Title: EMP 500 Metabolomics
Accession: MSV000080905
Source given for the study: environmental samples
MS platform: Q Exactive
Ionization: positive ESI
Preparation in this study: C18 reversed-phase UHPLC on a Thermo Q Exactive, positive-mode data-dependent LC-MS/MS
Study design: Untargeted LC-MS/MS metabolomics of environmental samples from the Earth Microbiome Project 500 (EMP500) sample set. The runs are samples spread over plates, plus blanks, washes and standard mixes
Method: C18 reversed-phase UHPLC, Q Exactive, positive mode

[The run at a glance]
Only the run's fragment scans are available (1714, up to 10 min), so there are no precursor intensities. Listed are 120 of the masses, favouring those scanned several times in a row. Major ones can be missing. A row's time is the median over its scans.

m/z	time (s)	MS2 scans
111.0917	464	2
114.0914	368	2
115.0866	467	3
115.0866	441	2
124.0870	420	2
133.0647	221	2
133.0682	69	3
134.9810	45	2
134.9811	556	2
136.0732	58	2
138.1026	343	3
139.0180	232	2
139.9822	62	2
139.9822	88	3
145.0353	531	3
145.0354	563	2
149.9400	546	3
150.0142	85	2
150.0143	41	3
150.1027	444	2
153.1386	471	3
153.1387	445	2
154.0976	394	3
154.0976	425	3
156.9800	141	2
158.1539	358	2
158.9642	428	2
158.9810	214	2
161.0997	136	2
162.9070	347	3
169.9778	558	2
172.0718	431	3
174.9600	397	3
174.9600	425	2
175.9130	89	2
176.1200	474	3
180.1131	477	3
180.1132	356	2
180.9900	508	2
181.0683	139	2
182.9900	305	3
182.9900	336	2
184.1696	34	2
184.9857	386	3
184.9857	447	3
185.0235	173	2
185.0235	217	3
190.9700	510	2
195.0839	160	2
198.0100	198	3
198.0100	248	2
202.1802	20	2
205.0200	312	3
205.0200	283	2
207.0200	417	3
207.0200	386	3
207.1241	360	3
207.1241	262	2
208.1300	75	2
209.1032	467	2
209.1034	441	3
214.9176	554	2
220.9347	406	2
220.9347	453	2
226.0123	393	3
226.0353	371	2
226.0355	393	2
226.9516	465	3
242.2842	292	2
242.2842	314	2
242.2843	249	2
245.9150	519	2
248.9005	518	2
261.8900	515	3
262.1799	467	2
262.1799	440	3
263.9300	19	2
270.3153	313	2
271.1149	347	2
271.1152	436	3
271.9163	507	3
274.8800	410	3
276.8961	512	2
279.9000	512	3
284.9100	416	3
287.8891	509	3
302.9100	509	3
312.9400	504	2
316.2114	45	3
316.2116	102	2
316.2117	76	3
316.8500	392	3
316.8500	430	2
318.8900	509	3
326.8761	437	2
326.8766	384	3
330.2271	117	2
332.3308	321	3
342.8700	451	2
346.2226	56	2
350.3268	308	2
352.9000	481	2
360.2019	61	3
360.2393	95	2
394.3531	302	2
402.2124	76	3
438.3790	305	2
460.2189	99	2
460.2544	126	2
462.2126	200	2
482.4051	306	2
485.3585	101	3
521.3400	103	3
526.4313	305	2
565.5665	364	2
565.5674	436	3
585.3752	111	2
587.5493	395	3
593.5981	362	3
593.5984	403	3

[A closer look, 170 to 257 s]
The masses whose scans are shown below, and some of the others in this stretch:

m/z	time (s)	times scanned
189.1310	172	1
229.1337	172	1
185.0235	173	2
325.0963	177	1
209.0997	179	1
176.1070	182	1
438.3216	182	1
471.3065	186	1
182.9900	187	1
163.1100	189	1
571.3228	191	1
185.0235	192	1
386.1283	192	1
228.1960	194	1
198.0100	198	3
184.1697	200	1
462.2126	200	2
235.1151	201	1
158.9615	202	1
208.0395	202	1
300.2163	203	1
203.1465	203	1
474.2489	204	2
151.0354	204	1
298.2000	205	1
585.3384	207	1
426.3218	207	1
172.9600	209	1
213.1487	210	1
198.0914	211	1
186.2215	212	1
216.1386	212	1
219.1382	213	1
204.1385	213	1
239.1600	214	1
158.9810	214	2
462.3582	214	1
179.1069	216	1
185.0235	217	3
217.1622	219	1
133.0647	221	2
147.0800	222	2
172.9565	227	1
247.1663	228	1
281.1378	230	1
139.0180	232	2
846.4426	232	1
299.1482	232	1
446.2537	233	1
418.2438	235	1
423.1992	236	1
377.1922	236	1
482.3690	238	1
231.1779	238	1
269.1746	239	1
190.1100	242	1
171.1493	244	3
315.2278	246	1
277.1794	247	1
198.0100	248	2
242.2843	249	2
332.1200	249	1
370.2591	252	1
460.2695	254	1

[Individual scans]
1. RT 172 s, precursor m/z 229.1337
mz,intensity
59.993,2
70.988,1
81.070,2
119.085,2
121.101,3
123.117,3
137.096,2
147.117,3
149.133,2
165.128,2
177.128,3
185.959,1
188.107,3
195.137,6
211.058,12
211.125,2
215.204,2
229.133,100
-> Small ions: 149.133 C11H17+, 147.117 C11H15+, 123.117 C9H15+, 121.101 C9H13+, 81.070 C6H9+. No confident formula. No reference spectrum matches.

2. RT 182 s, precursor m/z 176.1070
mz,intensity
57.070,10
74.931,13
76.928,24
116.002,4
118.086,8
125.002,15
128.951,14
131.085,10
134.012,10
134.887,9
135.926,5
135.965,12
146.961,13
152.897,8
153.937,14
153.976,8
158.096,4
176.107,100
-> Ion formula probably C11H14NO+. Much of the strong signal is not assigned to this ion.

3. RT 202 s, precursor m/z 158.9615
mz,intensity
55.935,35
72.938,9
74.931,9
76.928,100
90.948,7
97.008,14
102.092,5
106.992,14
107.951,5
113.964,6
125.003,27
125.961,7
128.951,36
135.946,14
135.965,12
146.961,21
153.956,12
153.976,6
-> Likely salt cluster ion.

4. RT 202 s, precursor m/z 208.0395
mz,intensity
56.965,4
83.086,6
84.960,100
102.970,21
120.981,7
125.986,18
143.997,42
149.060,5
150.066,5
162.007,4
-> Likely calcium adduct ion: CaC7H10N3O2+.

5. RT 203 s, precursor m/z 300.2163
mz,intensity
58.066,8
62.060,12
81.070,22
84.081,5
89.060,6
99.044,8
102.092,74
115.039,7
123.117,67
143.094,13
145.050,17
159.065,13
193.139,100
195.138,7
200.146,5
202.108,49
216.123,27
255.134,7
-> Ion formula probably C16H30NO4+. This scan alone may not settle the call.
Fragment ions:
58.066 C3H8N+
62.060 C2H8NO+
81.070 C6H9+
84.081 C5H10N+
99.044 C5H7O2+
102.092 C5H12NO+
115.039 C5H7O3+
123.117 C9H15+
145.050 C6H9O4+
159.065 C7H11O4+
195.138 C12H19O2+
202.108 C9H16NO4+
216.123 C10H18NO4+

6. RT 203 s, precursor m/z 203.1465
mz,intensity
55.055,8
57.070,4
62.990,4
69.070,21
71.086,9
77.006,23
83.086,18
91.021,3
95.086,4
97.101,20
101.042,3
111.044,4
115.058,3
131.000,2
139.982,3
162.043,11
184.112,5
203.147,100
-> C11H23OS+; most likely C11H22OS as [M+H]+. No structure assigned.
Fragment ions:
55.055 C4H7+
57.070 C4H9+
62.990 CH3OS+
69.070 C5H9+
71.086 C5H11+
77.006 C2H5OS+
83.086 C6H11+
91.021 C3H7OS+
95.086 C7H11+
97.101 C7H13+
101.042 C5H9S+
115.058 C6H11S+
203.147 C11H23OS+ (precursor)

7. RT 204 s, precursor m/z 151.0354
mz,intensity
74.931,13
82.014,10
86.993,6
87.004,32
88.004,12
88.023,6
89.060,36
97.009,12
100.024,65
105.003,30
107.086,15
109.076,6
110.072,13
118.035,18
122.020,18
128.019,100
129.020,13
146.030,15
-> Likely magnesium adduct ion: MgC5H7N2O2+.

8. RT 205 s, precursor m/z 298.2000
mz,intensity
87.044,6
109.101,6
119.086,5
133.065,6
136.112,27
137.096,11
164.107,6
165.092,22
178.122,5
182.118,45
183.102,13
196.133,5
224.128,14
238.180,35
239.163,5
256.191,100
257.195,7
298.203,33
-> Ion formula probably C16H28NO4+.
Fragment ions:
87.044 C4H7O2+
109.101 C8H13+
119.086 C9H11+
133.065 C9H9O+
136.112 C9H14N+
137.096 C9H13O+
164.107 C10H14NO+
165.092 C10H13O2+
178.122 C11H16NO+
182.118 C10H16NO2+
183.102 C10H15O3+
196.133 C11H18NO2+
224.128 C12H18NO3+
238.180 C14H24NO2+
239.163 C14H23O3+
256.191 C14H26NO3+
298.203 C16H28NO4+ (precursor)

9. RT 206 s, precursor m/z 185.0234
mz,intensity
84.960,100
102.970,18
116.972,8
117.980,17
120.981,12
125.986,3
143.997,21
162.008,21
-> Likely calcium adduct ion: CaC5H9N2O3+.

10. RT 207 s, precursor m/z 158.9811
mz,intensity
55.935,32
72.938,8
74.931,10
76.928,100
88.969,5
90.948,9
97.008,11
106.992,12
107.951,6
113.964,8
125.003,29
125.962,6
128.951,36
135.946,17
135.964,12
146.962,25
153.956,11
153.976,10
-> Likely inorganic or metal-containing ion.

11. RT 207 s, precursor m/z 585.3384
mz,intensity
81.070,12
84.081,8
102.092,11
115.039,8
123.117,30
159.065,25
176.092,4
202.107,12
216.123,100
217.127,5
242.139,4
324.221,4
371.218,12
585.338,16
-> Ion formula probably C29H49N2O10+.
Fragment ions:
81.070 C6H9+
84.081 C5H10N+
102.092 C5H12NO+
115.039 C5H7O3+
123.117 C9H15+
159.065 C7H11O4+
202.107 C9H16NO4+
216.123 C10H18NO4+
371.218 C18H31N2O6+
585.338 C29H49N2O10+ (precursor)

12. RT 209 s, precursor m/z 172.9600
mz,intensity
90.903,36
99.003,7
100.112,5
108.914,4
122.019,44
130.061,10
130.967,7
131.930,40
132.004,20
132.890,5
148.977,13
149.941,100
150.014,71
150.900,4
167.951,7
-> Likely inorganic or metal-containing ion.

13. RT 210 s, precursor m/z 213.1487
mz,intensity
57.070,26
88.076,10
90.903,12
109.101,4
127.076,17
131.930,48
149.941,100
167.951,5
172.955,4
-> Ion formula probably C12H21O3+. Much of the strong signal is not assigned to this ion.

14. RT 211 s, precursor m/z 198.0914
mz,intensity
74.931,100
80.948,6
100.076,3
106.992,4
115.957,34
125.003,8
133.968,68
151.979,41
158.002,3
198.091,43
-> Likely calcium adduct ion: CaC7H16N3O+.

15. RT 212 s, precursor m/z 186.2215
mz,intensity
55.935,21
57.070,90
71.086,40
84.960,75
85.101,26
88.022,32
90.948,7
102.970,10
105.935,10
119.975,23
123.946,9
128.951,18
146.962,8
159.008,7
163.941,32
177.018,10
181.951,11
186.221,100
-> Composition C12H28N+; not identified further.

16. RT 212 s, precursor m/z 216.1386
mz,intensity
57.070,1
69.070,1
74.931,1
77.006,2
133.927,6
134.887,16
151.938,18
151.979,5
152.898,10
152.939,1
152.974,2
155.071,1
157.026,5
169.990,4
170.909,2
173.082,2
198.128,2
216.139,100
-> Composition C14H18NO+; not identified further. This scan alone may not settle the call.

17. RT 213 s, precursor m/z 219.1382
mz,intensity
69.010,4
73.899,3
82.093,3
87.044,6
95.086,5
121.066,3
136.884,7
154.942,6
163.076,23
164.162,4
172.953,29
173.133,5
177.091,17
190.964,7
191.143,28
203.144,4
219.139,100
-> Composition C14H19O2+; not identified further. This scan alone may not settle the call.
Fragment ions:
87.044 C4H7O2+
95.086 C7H11+
163.076 C10H11O2+
173.133 C13H17+
177.091 C11H13O2+
191.143 C13H19O+
219.139 C14H19O2+ (precursor)

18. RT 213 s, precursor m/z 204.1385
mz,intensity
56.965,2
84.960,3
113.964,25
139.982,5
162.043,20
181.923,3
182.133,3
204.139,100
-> Ion formula probably C13H18NO+. Another ion of the same compound would help confirm this.

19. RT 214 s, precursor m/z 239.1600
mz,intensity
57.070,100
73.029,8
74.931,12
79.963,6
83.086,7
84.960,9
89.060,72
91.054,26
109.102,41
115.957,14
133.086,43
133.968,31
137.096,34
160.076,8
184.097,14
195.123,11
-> Small ions: 109.102 C8H13+, 89.060 C4H9O2+, 57.070 C4H9+. Possible markers: 89.060 (polyethylene glycol unit). No confident formula. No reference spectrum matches.

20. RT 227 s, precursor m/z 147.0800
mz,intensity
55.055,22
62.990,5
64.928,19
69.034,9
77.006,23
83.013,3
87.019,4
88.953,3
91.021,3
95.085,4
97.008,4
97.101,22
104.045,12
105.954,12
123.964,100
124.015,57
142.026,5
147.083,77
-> Small ions: 97.101 C7H13+, 69.034 C4H5O+, 55.055 C4H7+. No confident formula. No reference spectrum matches.

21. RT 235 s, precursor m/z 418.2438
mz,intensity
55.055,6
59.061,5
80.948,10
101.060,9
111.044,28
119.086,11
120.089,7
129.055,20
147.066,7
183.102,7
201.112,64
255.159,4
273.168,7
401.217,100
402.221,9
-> Composition C20H36NO8+; not identified further.
Fragment ions:
55.055 C4H7+
101.060 C5H9O2+
111.044 C6H7O2+
119.086 C9H11+
129.055 C6H9O3+
147.066 C6H11O4+
183.102 C10H15O3+
201.112 C10H17O4+
255.159 C14H23O4+
401.217 C20H33O8+

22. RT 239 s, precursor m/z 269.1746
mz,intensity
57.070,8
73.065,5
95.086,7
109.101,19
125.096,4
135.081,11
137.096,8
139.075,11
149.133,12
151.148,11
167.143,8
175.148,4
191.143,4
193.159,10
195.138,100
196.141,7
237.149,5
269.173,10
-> C15H25O4+; most likely C15H24O4 as [M+H]+. No structure assigned.
Fragment ions:
57.070 C4H9+
73.065 C4H9O+
95.086 C7H11+
109.101 C8H13+
135.081 C9H11O+
137.096 C9H13O+
139.075 C8H11O2+
149.133 C11H17+
151.148 C11H19+
167.143 C11H19O+
191.143 C13H19O+
193.159 C13H21O+
195.138 C12H19O2+
237.149 C14H21O3+
269.173 C15H25O4+ (precursor)

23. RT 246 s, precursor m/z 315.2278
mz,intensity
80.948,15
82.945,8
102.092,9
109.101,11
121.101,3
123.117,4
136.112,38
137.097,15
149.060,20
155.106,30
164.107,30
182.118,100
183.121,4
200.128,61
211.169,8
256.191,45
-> Composition C16H31N2O4+; not identified further.
Fragment ions:
102.092 C5H12NO+
109.101 C8H13+
136.112 C9H14N+
137.097 C9H13O+
149.060 C9H9O2+
155.106 C9H15O2+
164.107 C10H14NO+
182.118 C10H16NO2+
200.128 C10H18NO3+
211.169 C13H23O2+
256.191 C14H26NO3+

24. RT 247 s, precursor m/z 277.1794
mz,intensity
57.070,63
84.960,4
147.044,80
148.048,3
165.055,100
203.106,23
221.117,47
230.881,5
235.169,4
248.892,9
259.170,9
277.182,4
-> Composition C17H25O3+; not identified further. Likely class: Cinnamic acids and derivatives.
Fragment ions:
57.070 C4H9+
147.044 C9H7O2+
165.055 C9H9O3+
203.106 C13H15O2+
221.117 C13H17O3+
259.170 C17H23O2+
277.182 C17H25O3+ (precursor)

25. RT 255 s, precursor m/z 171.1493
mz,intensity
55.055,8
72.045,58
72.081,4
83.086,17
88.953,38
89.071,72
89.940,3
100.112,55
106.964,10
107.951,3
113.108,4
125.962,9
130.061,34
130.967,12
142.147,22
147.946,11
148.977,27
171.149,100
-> C9H19N2O+; most likely C9H18N2O as [M+H]+. No structure assigned.
Candidates for C9H18N2O [M+H]+, with the chance of each:
3-Cyclohexyl-1,1-dimethylurea, CN(C)C(=O)NC1CCCCC1, p=0.33
1-Cyclohexyl-3-ethylurea, CCNC(=O)NC1CCCCC1, p=0.04
not listed, p=0.63
Fragment ions:
55.055 C4H7+
72.045 C3H6NO+
72.081 C4H10N+
83.086 C6H11+
89.071 C3H9N2O+
100.112 C6H14N+
113.108 C6H13N2+
171.149 C9H19N2O+ (precursor)

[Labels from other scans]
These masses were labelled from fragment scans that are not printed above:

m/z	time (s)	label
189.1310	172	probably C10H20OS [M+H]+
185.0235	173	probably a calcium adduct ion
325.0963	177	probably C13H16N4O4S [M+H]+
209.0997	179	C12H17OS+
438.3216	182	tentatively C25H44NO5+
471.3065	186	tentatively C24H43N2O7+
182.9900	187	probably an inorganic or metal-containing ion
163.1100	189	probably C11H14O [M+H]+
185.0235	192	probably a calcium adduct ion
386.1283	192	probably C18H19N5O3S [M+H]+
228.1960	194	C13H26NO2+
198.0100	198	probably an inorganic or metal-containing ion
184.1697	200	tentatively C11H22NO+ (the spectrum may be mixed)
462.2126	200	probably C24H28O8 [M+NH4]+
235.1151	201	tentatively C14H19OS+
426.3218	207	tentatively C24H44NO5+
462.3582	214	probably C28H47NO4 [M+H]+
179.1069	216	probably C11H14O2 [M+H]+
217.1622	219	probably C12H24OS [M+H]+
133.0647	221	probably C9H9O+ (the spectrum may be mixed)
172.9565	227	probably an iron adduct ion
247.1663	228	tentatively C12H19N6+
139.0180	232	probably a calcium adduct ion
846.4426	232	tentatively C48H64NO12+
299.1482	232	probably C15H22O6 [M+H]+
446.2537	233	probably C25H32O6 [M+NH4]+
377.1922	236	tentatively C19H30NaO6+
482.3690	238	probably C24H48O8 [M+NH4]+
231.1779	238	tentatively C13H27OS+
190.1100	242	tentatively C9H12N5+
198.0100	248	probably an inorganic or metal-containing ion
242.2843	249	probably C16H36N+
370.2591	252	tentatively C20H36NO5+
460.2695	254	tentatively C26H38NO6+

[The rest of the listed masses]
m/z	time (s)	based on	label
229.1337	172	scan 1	not assigned
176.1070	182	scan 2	tentatively C11H14NO+ (the spectrum may be mixed)
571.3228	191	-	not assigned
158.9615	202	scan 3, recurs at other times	probably a salt cluster ion (perhaps background, or a peak's tail)
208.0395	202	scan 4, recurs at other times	probably a calcium adduct ion (perhaps background, or a peak's tail)
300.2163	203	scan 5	tentatively C16H30NO4+
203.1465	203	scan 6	probably C11H22OS [M+H]+
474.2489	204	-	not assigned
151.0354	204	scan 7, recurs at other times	probably a magnesium adduct ion (perhaps background, or a peak's tail)
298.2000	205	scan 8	tentatively C16H28NO4+
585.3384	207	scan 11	tentatively C29H49N2O10+
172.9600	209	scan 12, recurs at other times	probably an inorganic or metal-containing ion (perhaps background, or a peak's tail)
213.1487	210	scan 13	tentatively C12H21O3+ (the spectrum may be mixed)
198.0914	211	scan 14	probably a calcium adduct ion
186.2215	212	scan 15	probably C12H28N+
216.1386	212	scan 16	probably C14H18NO+
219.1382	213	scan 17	probably C14H19O2+
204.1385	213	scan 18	tentatively C13H18NO+
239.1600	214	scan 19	not assigned
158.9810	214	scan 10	probably an inorganic or metal-containing ion
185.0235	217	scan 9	probably a calcium adduct ion
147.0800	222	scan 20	not assigned
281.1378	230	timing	probably [M+H-H2O]+ of the molecule that gives 299.1482 (C15H22O6)
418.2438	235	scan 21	C20H36NO8+
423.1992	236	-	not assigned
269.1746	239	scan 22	probably C15H24O4 [M+H]+
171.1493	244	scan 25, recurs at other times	probably C9H18N2O [M+H]+ (perhaps background, or a peak's tail)
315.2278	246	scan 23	C16H31N2O4+
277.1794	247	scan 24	C17H25O3+
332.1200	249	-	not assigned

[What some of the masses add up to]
- At 232 s, 2 masses probably come from one molecule, C15H22O6: 299.1482 [M+H]+ and 281.1378 [M+H-H2O]+.